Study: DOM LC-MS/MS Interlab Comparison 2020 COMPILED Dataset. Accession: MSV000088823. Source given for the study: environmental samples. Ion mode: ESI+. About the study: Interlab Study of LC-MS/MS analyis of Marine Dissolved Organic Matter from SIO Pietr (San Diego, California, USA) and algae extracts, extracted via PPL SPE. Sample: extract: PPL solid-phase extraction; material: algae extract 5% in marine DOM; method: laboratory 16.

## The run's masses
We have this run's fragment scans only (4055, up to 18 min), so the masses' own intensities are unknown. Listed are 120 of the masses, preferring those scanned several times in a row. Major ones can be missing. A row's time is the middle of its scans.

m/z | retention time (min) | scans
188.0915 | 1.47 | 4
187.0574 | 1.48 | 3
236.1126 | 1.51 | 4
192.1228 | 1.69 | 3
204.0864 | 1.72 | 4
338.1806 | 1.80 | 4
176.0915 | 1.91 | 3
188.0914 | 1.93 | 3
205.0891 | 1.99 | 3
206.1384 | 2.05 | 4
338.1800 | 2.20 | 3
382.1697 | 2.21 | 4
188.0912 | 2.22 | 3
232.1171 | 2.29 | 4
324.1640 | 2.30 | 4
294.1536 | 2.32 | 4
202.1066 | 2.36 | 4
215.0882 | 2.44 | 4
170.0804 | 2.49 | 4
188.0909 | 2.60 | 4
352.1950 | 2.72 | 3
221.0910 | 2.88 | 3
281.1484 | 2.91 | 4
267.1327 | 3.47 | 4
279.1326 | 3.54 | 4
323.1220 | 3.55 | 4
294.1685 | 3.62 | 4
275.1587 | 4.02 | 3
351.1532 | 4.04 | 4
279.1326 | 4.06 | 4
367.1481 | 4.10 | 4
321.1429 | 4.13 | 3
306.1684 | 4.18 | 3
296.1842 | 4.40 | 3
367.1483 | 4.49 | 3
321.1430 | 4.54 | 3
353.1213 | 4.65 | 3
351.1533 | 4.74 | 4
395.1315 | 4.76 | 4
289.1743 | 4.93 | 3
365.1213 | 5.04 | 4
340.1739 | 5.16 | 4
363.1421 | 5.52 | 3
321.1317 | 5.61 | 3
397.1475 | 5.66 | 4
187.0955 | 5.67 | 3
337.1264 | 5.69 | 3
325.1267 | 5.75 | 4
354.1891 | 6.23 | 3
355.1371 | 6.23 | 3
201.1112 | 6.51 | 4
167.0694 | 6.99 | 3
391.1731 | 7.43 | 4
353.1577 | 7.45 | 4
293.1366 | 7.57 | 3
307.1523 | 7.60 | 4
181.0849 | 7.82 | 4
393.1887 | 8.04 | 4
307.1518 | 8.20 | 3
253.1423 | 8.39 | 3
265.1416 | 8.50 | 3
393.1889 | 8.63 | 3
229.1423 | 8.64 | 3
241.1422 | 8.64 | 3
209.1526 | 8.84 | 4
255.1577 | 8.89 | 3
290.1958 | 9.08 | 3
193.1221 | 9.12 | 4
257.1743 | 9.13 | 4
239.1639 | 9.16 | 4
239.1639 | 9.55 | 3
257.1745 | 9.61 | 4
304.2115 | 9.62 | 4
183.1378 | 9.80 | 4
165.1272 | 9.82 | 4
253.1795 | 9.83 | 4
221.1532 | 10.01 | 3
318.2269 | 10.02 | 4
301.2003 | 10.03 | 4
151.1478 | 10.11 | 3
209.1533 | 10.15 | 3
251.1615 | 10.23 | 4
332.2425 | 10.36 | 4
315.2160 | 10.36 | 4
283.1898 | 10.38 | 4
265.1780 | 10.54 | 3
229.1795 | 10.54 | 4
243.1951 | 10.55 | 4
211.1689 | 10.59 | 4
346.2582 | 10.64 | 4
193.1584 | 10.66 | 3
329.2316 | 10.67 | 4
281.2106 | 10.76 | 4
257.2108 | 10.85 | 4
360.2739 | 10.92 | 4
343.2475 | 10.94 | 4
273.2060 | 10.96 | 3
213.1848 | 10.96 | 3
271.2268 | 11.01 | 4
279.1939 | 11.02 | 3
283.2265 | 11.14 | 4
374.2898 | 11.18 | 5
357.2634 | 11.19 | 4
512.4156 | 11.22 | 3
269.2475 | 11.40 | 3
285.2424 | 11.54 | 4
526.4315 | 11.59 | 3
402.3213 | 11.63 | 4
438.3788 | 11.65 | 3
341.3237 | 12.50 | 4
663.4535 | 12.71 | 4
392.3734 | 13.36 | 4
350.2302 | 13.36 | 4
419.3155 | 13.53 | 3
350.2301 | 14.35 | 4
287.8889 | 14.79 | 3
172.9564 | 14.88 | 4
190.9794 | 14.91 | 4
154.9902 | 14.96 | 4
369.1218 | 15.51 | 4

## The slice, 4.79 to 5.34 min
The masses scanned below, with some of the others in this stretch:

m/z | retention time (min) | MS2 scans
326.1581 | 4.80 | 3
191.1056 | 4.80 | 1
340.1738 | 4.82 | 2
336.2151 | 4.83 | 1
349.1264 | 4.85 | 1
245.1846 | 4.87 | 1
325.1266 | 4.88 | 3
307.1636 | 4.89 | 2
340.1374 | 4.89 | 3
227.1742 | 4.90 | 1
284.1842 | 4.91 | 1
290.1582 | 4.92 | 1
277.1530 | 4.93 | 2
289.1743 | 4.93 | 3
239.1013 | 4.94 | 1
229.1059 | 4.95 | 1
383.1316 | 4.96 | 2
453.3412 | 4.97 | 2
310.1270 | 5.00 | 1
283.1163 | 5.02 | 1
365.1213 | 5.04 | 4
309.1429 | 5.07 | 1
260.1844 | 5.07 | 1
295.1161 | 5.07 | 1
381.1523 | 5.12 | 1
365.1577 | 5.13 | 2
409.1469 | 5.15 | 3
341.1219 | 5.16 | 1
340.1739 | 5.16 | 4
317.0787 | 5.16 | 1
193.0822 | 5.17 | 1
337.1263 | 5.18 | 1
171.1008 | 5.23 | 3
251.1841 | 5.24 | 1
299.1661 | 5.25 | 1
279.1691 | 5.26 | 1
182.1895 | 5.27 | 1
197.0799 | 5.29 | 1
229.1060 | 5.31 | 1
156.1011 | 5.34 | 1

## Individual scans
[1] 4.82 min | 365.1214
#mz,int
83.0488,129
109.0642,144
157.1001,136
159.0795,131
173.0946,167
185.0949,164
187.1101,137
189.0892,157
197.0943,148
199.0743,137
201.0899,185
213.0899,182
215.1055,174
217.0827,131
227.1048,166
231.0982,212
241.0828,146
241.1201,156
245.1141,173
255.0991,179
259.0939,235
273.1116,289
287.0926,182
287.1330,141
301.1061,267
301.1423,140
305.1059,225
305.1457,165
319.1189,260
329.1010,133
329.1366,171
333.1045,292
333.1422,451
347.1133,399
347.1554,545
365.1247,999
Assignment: Tentative composition C18H21O8+. Possibly formed in the source. Estimated probability 0.85.
Fragment ions:
  83.0488 = C5H7O+
  109.0642 = C7H9O+
  157.1001 = C12H13+
  159.0795 = C11H11O+
  173.0946 = C12H13O+
  185.0949 = C13H13O+
  187.1101 = C13H15O+
  189.0892 = C12H13O2+
  197.0943 = C14H13O+
  199.0743 = C13H11O2+
  201.0899 = C13H13O2+
  213.0899 = C14H13O2+
  215.1055 = C14H15O2+
  227.1048 = C15H15O2+
  241.1201 = C16H17O2+
  273.1116 = C16H17O4+ (C2H4O4 lost)
  301.1061 = C17H17O5+ (CH2O2 + H2O lost)
  319.1189 = C17H19O6+ (CH2O2 lost)
  329.1010 = C18H17O6+ (2 H2O lost)
  347.1133 = C18H19O7+ (H2O lost)
  365.1247 = C18H21O8+ precursor

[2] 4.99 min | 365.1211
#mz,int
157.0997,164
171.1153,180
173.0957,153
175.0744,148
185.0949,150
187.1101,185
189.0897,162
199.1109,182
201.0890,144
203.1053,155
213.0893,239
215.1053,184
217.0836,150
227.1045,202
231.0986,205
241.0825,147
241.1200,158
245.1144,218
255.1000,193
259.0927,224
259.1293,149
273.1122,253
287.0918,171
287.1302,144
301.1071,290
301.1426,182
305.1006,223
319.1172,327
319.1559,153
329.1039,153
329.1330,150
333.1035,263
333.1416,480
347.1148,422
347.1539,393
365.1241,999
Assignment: Tentative composition C18H21O8+. Estimated probability 0.85.
Fragment ions:
  171.1153 = C13H15+
  173.0957 = C12H13O+
  175.0744 = C11H11O2+
  185.0949 = C13H13O+
  187.1101 = C13H15O+
  189.0897 = C12H13O2+
  199.1109 = C14H15O+
  203.1053 = C13H15O2+
  213.0893 = C14H13O2+
  215.1053 = C14H15O2+
  227.1045 = C15H15O2+
  241.1200 = C16H17O2+
  255.1000 = C16H15O3+
  273.1122 = C16H17O4+ (C2H4O4 lost)
  287.0918 = C16H15O5+ (C2H6O3 lost)
  301.1071 = C17H17O5+ (CH2O2 + H2O lost)
  305.1006 = C16H17O6+ (C2H4O2 lost)
  319.1172 = C17H19O6+ (CH2O2 lost)
  365.1241 = C18H21O8+ precursor

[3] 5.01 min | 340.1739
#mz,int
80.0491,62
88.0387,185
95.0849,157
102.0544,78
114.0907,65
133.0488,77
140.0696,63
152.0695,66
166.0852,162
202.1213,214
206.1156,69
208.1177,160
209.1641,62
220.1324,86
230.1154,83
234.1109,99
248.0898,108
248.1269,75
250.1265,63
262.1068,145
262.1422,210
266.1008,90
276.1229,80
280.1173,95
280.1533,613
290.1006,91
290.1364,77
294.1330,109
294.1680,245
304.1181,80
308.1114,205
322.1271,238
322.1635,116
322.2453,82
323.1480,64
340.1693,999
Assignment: Losses from the precursor: H2O to 322.1635, CH2O2 to 294.1680, C2H6O to 294.1330, C2H4O2 to 280.1533. By mass alone: 102.0544 C4H8NO2+, 95.0849 C7H11+, 88.0387 C3H6NO2+, 80.0491 C5H6N+.

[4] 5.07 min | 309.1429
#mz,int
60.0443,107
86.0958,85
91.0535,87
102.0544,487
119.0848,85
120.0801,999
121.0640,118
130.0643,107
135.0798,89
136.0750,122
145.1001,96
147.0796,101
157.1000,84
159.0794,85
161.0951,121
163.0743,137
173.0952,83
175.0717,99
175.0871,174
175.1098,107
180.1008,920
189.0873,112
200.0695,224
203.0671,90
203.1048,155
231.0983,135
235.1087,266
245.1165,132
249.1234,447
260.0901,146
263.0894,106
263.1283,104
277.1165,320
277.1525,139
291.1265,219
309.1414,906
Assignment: Tentatively COC(=O)CC(N)C(=O)NC(Cc1ccccc1)C(=O)OC or a related isomer (C15H20N2O5, [M+H]+). Estimated probability 0.52.
Ranked candidates for C15H20N2O5 [M+H]+:
  COC(=O)CC(N)C(=O)NC(Cc1ccccc1)C(=O)OC: 0.49
  other: 0.51
Fragment ions:
  60.0443 = C2H6NO+
  86.0958 = C5H12N+
  91.0535 = C7H7+
  102.0544 = C4H8NO2+
  119.0848 = C9H11+
  120.0801 = C8H10N+
  121.0640 = C8H9O+
  130.0643 = C9H8N+
  135.0798 = C9H11O+
  136.0750 = C8H10NO+
  145.1001 = C11H13+
  147.0796 = C10H11O+
  157.1000 = C12H13+
  159.0794 = C11H11O+
  161.0951 = C11H13O+
  163.0743 = C10H11O2+
  173.0952 = C12H13O+
  175.0717 = C6H11N2O4+
  175.0871 = C10H11N2O+
  180.1008 = C10H14NO2+
  189.0873 = C7H13N2O4+
  200.0695 = C12H10NO2+
  203.1048 = C13H15O2+
  231.0983 = C9H15N2O5+ (C6H6 lost)
  249.1234 = C13H17N2O3+ (C2H4O2 lost)
  260.0901 = C14H14NO4+
  263.0894 = C14H15O5+ (CH6N2 lost)
  277.1165 = C14H17N2O4+ (CH4O lost)
  309.1414 = C15H21N2O5+ precursor

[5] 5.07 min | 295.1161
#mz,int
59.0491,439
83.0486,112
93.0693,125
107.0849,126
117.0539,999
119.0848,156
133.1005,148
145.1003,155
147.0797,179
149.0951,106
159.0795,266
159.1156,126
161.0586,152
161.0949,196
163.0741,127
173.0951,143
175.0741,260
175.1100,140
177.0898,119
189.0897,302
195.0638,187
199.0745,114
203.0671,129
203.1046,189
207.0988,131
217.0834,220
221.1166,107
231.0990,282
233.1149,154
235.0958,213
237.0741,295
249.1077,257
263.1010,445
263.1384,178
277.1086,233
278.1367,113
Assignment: Losses from the precursor: C2H4O2 to 235.0958, CH2O2 + H2O to 231.0990, C5H8O4 to 163.0741, C6H8O6 to 119.0848. By mass alone: 145.1003 C11H13+, 133.1005 C10H13+, 119.0848 C9H11+, 117.0539 C5H9O3+, 107.0849 C8H11+, 93.0693 C7H9+, 59.0491 C3H7O+.

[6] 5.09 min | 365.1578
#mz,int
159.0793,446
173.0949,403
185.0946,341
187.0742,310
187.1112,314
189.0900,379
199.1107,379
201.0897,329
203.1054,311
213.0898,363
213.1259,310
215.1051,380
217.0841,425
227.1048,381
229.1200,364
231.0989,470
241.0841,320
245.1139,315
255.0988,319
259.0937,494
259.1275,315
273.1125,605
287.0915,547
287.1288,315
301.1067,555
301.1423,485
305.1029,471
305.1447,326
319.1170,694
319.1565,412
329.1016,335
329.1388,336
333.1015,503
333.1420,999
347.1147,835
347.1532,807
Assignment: C19H25O7+; most likely C19H24O7 as [M+H]+. No structure assigned. Estimated probability 0.88.
Fragment ions:
  159.0793 = C11H11O+
  173.0949 = C12H13O+
  185.0946 = C13H13O+
  187.0742 = C12H11O2+
  187.1112 = C13H15O+
  189.0900 = C12H13O2+
  199.1107 = C14H15O+
  201.0897 = C13H13O2+
  203.1054 = C13H15O2+
  213.0898 = C14H13O2+
  213.1259 = C15H17O+
  215.1051 = C14H15O2+
  217.0841 = C13H13O3+
  227.1048 = C15H15O2+
  273.1125 = C16H17O4+ (C3H8O3 lost)
  287.0915 = C16H15O5+
  287.1288 = C17H19O4+ (C2H6O3 lost)
  301.1067 = C17H17O5+
  301.1423 = C18H21O4+ (CH2O2 + H2O lost)
  305.1029 = C16H17O6+ (C3H8O lost)
  319.1170 = C17H19O6+ (C2H6O lost)
  329.1388 = C19H21O5+ (2 H2O lost)

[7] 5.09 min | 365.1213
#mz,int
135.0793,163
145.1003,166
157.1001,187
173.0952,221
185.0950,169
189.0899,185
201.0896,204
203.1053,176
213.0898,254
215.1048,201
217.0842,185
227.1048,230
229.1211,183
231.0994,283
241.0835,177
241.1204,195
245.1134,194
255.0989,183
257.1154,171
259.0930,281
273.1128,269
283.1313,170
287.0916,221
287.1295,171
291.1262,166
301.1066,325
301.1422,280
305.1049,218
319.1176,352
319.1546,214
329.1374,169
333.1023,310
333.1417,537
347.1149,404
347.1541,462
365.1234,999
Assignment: Probably not a sample metabolite as such: calcium adduct ion, CaC16H25N2O3S+. Estimated probability 0.71.

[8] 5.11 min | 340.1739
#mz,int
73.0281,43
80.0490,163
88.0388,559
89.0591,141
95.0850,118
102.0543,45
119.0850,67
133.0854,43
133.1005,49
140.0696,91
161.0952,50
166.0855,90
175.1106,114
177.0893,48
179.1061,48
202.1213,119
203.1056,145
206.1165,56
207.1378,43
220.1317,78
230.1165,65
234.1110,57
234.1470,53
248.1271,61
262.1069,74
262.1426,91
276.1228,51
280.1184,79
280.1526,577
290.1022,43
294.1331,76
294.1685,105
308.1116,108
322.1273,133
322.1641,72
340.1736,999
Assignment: C17H26NO6+; most likely C17H25NO6 as [M+H]+. No structure assigned. Estimated probability 0.84.
Fragment ions:
  73.0281 = C3H5O2+
  80.0490 = C5H6N+
  88.0388 = C3H6NO2+
  89.0591 = C4H9O2+
  95.0850 = C7H11+
  102.0543 = C4H8NO2+
  119.0850 = C9H11+
  133.0854 = C6H13O3+
  133.1005 = C10H13+
  140.0696 = C7H10NO2+
  161.0952 = C11H13O+
  166.0855 = C9H12NO2+
  175.1106 = C12H15O+
  177.0893 = C11H13O2+
  179.1061 = C11H15O2+
  202.1213 = C13H16NO+
  203.1056 = C13H15O2+
  206.1165 = C12H16NO2+
  207.1378 = C13H19O2+
  220.1317 = C13H18NO2+
  230.1165 = C14H16NO2+
  234.1110 = C13H16NO3+
  234.1470 = C14H20NO2+
  248.1271 = C14H18NO3+ (C3H8O3 lost)
  262.1069 = C14H16NO4+
  262.1426 = C15H20NO3+ (C2H6O3 lost)
  276.1228 = C15H18NO4+
  280.1184 = C14H18NO5+ (C3H8O lost)
  280.1526 = C15H22NO4+ (C2H4O2 lost)
  294.1331 = C15H20NO5+ (C2H6O lost)
  294.1685 = C16H24NO4+ (CH2O2 lost)
  322.1641 = C17H24NO5+ (H2O lost)
  340.1736 = C17H26NO6+ precursor

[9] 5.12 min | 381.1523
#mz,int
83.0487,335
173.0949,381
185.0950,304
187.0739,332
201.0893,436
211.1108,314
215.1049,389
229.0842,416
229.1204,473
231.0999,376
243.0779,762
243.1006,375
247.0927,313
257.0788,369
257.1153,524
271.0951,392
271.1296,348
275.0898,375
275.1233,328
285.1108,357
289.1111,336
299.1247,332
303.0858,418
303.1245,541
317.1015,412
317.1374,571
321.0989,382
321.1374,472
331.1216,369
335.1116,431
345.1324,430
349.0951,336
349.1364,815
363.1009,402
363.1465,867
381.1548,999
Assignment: C19H25O8+; most likely C19H24O8 as [M+H]+. No structure assigned. Estimated probability 0.93.
Fragment ions:
  83.0487 = C5H7O+
  173.0949 = C12H13O+
  185.0950 = C13H13O+
  187.0739 = C12H11O2+
  201.0893 = C13H13O2+
  211.1108 = C15H15O+
  215.1049 = C14H15O2+
  229.0842 = C14H13O3+
  229.1204 = C15H17O2+
  231.0999 = C14H15O3+
  243.1006 = C15H15O3+
  257.1153 = C16H17O3+
  271.0951 = C16H15O4+
  275.0898 = C15H15O5+
  285.1108 = C17H17O4+
  303.0858 = C16H15O6+
  317.1015 = C17H17O6+
  317.1374 = C18H21O5+ (CH2O2 + H2O lost)
  335.1116 = C17H19O7+ (C2H6O lost)
  345.1324 = C19H21O6+ (2 H2O lost)
  381.1548 = C19H25O8+ precursor

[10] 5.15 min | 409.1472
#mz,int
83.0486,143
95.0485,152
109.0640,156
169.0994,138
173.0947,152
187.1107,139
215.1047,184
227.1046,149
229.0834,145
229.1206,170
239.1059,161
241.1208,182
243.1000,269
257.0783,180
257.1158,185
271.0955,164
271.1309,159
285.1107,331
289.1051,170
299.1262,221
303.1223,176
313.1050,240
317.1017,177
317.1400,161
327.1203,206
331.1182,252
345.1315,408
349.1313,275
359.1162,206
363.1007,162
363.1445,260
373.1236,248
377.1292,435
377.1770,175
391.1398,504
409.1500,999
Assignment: C20H25O9+; most likely C20H24O9 as [M+H]+. No structure assigned. Estimated probability 0.87.
Fragment ions:
  83.0486 = C5H7O+
  95.0485 = C6H7O+
  109.0640 = C7H9O+
  173.0947 = C12H13O+
  187.1107 = C13H15O+
  215.1047 = C14H15O2+
  227.1046 = C15H15O2+
  229.1206 = C15H17O2+
  239.1059 = C16H15O2+
  241.1208 = C16H17O2+
  243.1000 = C15H15O3+
  257.1158 = C16H17O3+
  271.0955 = C16H15O4+
  271.1309 = C17H19O3+
  285.1107 = C17H17O4+
  289.1051 = C16H17O5+
  299.1262 = C18H19O4+
  303.1223 = C17H19O5+
  313.1050 = C18H17O5+
  317.1017 = C17H17O6+ (C3H8O3 lost)
  327.1203 = C19H19O5+
  331.1182 = C18H19O6+ (C2H6O3 lost)
  345.1315 = C19H21O6+ (CH2O2 + H2O lost)
  363.1445 = C19H23O7+ (CH2O2 lost)
  391.1398 = C20H23O8+ (H2O lost)
  409.1500 = C20H25O9+ precursor

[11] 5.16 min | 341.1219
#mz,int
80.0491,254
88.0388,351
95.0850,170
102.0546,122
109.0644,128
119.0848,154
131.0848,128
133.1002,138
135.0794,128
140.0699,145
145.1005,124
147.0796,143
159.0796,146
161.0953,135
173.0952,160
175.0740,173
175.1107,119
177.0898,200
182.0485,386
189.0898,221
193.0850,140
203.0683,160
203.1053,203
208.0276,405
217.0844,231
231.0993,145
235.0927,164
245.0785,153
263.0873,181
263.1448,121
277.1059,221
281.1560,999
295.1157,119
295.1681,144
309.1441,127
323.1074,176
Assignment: C16H21O8+; most likely C16H20O8 as [M+H]+. No structure assigned.

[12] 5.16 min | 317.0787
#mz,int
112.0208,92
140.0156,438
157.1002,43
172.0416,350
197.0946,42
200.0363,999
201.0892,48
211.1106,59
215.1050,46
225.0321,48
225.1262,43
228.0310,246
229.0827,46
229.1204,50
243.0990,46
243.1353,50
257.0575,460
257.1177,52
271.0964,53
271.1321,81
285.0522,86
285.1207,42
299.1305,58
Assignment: C12H17N2O6S+; most likely C12H16N2O6S as [M+H]+. No structure assigned. Estimated probability 0.89.
Fragment ions:
  112.0208 = C5H6NS+
  140.0156 = C6H6NOS+
  157.1002 = C12H13+
  172.0416 = C7H10NO2S+
  200.0363 = C8H10NO3S+
  225.0321 = C9H9N2O3S+ (C3H8O3 lost)
  228.0310 = C9H10NO4S+ (C3H7NO2 lost)
  229.0827 = C9H13N2O5+ (C3H4OS lost)
  257.0575 = C10H13N2O4S+ (C2H4O2 lost)
  285.0522 = C11H13N2O5S+ (CH4O lost)

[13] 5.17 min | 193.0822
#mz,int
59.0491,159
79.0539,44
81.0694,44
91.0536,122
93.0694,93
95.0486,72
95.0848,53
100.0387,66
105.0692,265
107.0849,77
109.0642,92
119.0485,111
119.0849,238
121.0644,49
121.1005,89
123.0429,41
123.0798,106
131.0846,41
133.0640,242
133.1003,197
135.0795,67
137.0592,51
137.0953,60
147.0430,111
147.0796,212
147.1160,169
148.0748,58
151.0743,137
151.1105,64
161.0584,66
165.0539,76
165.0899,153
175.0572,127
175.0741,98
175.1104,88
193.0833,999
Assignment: C9H14NaO3+; most likely C9H14O3 as [M+Na]+. No structure assigned. Estimated probability 0.77.
Fragment ions:
  59.0491 = C3H7O+
  79.0539 = C6H7+
  81.0694 = C6H9+
  91.0536 = C7H7+
  93.0694 = C7H9+
  95.0486 = C6H7O+ (C3H7NaO2 lost)
  95.0848 = C7H11+ (C2H3NaO3 lost)
  105.0692 = C8H9+
  107.0849 = C8H11+ (CH3NaO3 lost)
  109.0642 = C7H9O+ (C2H5NaO2 lost)
  119.0485 = C8H7O+
  119.0849 = C9H11+
  121.0644 = C8H9O+
  123.0429 = C7H7O2+
  123.0798 = C8H11O+ (CH3NaO2 lost)
  133.0640 = C9H9O+
  135.0795 = C9H11O+
  137.0592 = C8H9O2+
  151.0743 = C9H11O2+
  193.0833 = C9H14NaO3+ precursor

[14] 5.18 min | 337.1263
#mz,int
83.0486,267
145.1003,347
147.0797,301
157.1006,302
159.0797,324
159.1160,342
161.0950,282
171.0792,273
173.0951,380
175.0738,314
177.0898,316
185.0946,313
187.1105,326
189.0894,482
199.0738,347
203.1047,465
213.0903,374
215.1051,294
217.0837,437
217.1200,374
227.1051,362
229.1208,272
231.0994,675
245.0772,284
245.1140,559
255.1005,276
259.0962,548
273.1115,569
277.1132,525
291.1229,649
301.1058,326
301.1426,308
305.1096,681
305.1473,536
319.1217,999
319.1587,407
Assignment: Losses from the precursor: 2 H2O to 301.1058, CH2O2 + H2O to 273.1115, C6H10O5 to 175.0738, C6H8O6 to 161.0950. By mass alone: 159.1160 C12H15+, 157.1006 C12H13+, 145.1003 C11H13+.

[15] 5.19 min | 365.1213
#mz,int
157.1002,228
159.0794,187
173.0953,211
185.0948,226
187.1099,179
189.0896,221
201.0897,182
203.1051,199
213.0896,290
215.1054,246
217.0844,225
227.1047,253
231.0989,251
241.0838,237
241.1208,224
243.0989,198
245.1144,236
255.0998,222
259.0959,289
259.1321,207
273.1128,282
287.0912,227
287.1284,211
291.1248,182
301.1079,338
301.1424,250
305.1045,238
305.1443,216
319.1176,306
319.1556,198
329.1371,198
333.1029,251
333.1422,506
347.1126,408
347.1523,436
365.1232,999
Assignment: C18H21O8+; most likely C18H20O8 as [M+H]+. No structure assigned. Estimated probability 0.82.
Fragment ions:
  157.1002 = C12H13+
  159.0794 = C11H11O+
  173.0953 = C12H13O+
  185.0948 = C13H13O+
  189.0896 = C12H13O2+
  201.0897 = C13H13O2+
  203.1051 = C13H15O2+
  213.0896 = C14H13O2+
  215.1054 = C14H15O2+
  217.0844 = C13H13O3+
  227.1047 = C15H15O2+
  241.0838 = C15H13O3+
  241.1208 = C16H17O2+
  255.0998 = C16H15O3+
  259.0959 = C15H15O4+
  259.1321 = C16H19O3+
  273.1128 = C16H17O4+ (C2H4O4 lost)
  287.0912 = C16H15O5+ (C2H6O3 lost)
  287.1284 = C17H19O4+ (CH2O4 lost)
  301.1079 = C17H17O5+ (CH2O2 + H2O lost)
  319.1176 = C17H19O6+ (CH2O2 lost)
  347.1126 = C18H19O7+ (H2O lost)
  365.1232 = C18H21O8+ precursor

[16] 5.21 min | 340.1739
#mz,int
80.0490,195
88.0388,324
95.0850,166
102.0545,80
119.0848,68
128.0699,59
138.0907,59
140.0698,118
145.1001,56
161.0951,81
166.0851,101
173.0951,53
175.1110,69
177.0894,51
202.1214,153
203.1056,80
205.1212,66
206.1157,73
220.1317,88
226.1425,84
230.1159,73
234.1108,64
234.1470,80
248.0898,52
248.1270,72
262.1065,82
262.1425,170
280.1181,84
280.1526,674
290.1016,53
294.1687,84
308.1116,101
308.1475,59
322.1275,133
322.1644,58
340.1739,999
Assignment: C17H26NO6+; most likely C17H25NO6 as [M+H]+. No structure assigned. Estimated probability 0.87.
Fragment ions:
  80.0490 = C5H6N+
  88.0388 = C3H6NO2+
  95.0850 = C7H11+
  102.0545 = C4H8NO2+
  119.0848 = C9H11+
  128.0699 = C6H10NO2+
  138.0907 = C8H12NO+
  140.0698 = C7H10NO2+
  145.1001 = C11H13+
  161.0951 = C11H13O+
  166.0851 = C9H12NO2+
  173.0951 = C12H13O+
  175.1110 = C12H15O+
  177.0894 = C11H13O2+
  202.1214 = C13H16NO+
  203.1056 = C13H15O2+
  205.1212 = C13H17O2+
  206.1157 = C12H16NO2+
  220.1317 = C13H18NO2+
  226.1425 = C12H20NO3+
  230.1159 = C14H16NO2+
  234.1108 = C13H16NO3+
  234.1470 = C14H20NO2+
  248.1270 = C14H18NO3+ (C3H8O3 lost)
  262.1065 = C14H16NO4+
  262.1425 = C15H20NO3+ (C2H6O3 lost)
  280.1181 = C14H18NO5+ (C3H8O lost)
  280.1526 = C15H22NO4+ (C2H4O2 lost)
  294.1687 = C16H24NO4+ (CH2O2 lost)
  308.1475 = C16H22NO5+ (CH4O lost)
  322.1644 = C17H24NO5+ (H2O lost)
  340.1739 = C17H26NO6+ precursor

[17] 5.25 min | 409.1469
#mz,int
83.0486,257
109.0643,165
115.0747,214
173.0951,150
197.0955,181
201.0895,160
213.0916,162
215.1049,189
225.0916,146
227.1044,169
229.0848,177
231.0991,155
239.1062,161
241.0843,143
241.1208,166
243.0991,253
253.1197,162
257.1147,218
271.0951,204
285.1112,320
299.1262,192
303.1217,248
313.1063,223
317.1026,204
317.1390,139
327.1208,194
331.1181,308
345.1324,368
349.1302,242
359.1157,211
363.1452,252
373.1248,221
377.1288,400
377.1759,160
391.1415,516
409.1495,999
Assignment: C20H25O9+; most likely C20H24O9 as [M+H]+. No structure assigned. Estimated probability 0.95.
Fragment ions:
  83.0486 = C5H7O+
  109.0643 = C7H9O+
  115.0747 = C6H11O2+
  173.0951 = C12H13O+
  197.0955 = C14H13O+
  201.0895 = C13H13O2+
  213.0916 = C14H13O2+
  215.1049 = C14H15O2+
  225.0916 = C15H13O2+
  229.0848 = C14H13O3+
  239.1062 = C16H15O2+
  241.0843 = C15H13O3+
  241.1208 = C16H17O2+
  271.0951 = C16H15O4+
  285.1112 = C17H17O4+
  299.1262 = C18H19O4+
  303.1217 = C17H19O5+
  313.1063 = C18H17O5+
  317.1026 = C17H17O6+ (C3H8O3 lost)
  317.1390 = C18H21O5+ (C2H4O4 lost)
  327.1208 = C19H19O5+
  331.1181 = C18H19O6+ (C2H6O3 lost)
  345.1324 = C19H21O6+ (CH2O2 + H2O lost)
  363.1452 = C19H23O7+ (CH2O2 lost)
  373.1248 = C20H21O7+ (2 H2O lost)
  409.1495 = C20H25O9+ precursor

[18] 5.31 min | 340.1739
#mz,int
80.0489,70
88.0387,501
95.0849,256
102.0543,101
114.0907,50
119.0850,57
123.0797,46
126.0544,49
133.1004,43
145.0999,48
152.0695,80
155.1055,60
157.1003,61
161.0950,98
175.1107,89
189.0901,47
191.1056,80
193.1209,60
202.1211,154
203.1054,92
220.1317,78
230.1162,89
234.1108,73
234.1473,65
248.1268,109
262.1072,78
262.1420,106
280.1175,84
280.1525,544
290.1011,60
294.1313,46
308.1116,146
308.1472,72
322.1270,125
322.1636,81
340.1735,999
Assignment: C17H26NO6+; most likely C17H25NO6 as [M+H]+. No structure assigned. Estimated probability 0.82. Likely class: Carboxylic acids and derivatives.
Fragment ions:
  80.0489 = C5H6N+
  88.0387 = C3H6NO2+
  95.0849 = C7H11+
  102.0543 = C4H8NO2+
  114.0907 = C6H12NO+
  119.0850 = C9H11+
  123.0797 = C8H11O+
  126.0544 = C6H8NO2+
  133.1004 = C10H13+
  145.0999 = C11H13+
  152.0695 = C8H10NO2+
  155.1055 = C9H15O2+
  157.1003 = C12H13+
  161.0950 = C11H13O+
  175.1107 = C12H15O+
  189.0901 = C12H13O2+
  191.1056 = C12H15O2+
  193.1209 = C12H17O2+
  202.1211 = C13H16NO+
  203.1054 = C13H15O2+
  220.1317 = C13H18NO2+
  230.1162 = C14H16NO2+
  234.1108 = C13H16NO3+
  234.1473 = C14H20NO2+
  248.1268 = C14H18NO3+ (C3H8O3 lost)
  262.1072 = C14H16NO4+
  262.1420 = C15H20NO3+ (C2H6O3 lost)
  280.1175 = C14H18NO5+ (C3H8O lost)
  280.1525 = C15H22NO4+ (C2H4O2 lost)
  294.1313 = C15H20NO5+ (C2H6O lost)
  308.1472 = C16H22NO5+ (CH4O lost)
  322.1636 = C17H24NO5+ (H2O lost)
  340.1735 = C17H26NO6+ precursor

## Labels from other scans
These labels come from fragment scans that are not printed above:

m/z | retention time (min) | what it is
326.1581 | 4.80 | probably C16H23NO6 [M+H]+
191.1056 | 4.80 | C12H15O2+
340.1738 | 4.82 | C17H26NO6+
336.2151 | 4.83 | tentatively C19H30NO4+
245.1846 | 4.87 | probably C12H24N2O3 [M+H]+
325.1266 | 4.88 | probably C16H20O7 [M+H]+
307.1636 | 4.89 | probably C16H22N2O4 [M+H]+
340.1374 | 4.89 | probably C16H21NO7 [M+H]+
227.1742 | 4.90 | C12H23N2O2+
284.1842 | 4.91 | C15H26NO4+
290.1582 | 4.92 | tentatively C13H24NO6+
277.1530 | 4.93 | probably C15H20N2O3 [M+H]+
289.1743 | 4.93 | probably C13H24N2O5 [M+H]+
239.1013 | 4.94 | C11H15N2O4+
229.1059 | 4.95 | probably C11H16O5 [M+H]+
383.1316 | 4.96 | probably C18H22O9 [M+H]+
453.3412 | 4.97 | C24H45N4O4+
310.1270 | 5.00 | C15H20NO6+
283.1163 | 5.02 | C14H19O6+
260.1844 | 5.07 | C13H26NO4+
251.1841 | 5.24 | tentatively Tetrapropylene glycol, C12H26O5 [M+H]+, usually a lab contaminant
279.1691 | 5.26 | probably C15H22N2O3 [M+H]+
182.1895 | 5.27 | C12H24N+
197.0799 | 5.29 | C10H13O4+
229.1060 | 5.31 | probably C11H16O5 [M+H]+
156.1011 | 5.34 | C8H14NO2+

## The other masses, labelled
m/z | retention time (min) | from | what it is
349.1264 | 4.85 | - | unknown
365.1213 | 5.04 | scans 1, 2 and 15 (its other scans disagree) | probably C18H20O8 [M+H]+
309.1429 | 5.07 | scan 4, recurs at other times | tentatively COC(=O)CC(N)C(=O)NC(Cc1ccccc1)C(=O)OC or an isomer, C15H20N2O5 [M+H]+ (perhaps background, or a peak's tail)
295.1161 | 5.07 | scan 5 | unknown
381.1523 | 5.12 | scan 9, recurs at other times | probably C19H24O8 [M+H]+ (perhaps background, or a peak's tail)
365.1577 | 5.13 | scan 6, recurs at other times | probably C19H24O7 [M+H]+ (perhaps background, or a peak's tail)
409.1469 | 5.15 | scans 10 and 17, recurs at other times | probably C20H24O9 [M+H]+ (perhaps background, or a peak's tail)
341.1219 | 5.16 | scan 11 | probably C16H20O8 [M+H]+
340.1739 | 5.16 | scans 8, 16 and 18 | probably C17H25NO6 [M+H]+
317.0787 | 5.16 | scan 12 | probably C12H16N2O6S [M+H]+
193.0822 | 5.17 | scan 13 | probably C9H14O3 [M+Na]+
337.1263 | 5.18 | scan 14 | unknown
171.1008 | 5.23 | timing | probably [M+H]+ of the molecule that gives 193.0822 (C9H14O3)
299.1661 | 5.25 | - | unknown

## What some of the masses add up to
- At 5.17 min, 2 masses probably come from one molecule, C9H14O3: 193.0822 [M+Na]+ and 171.1008 [M+H]+.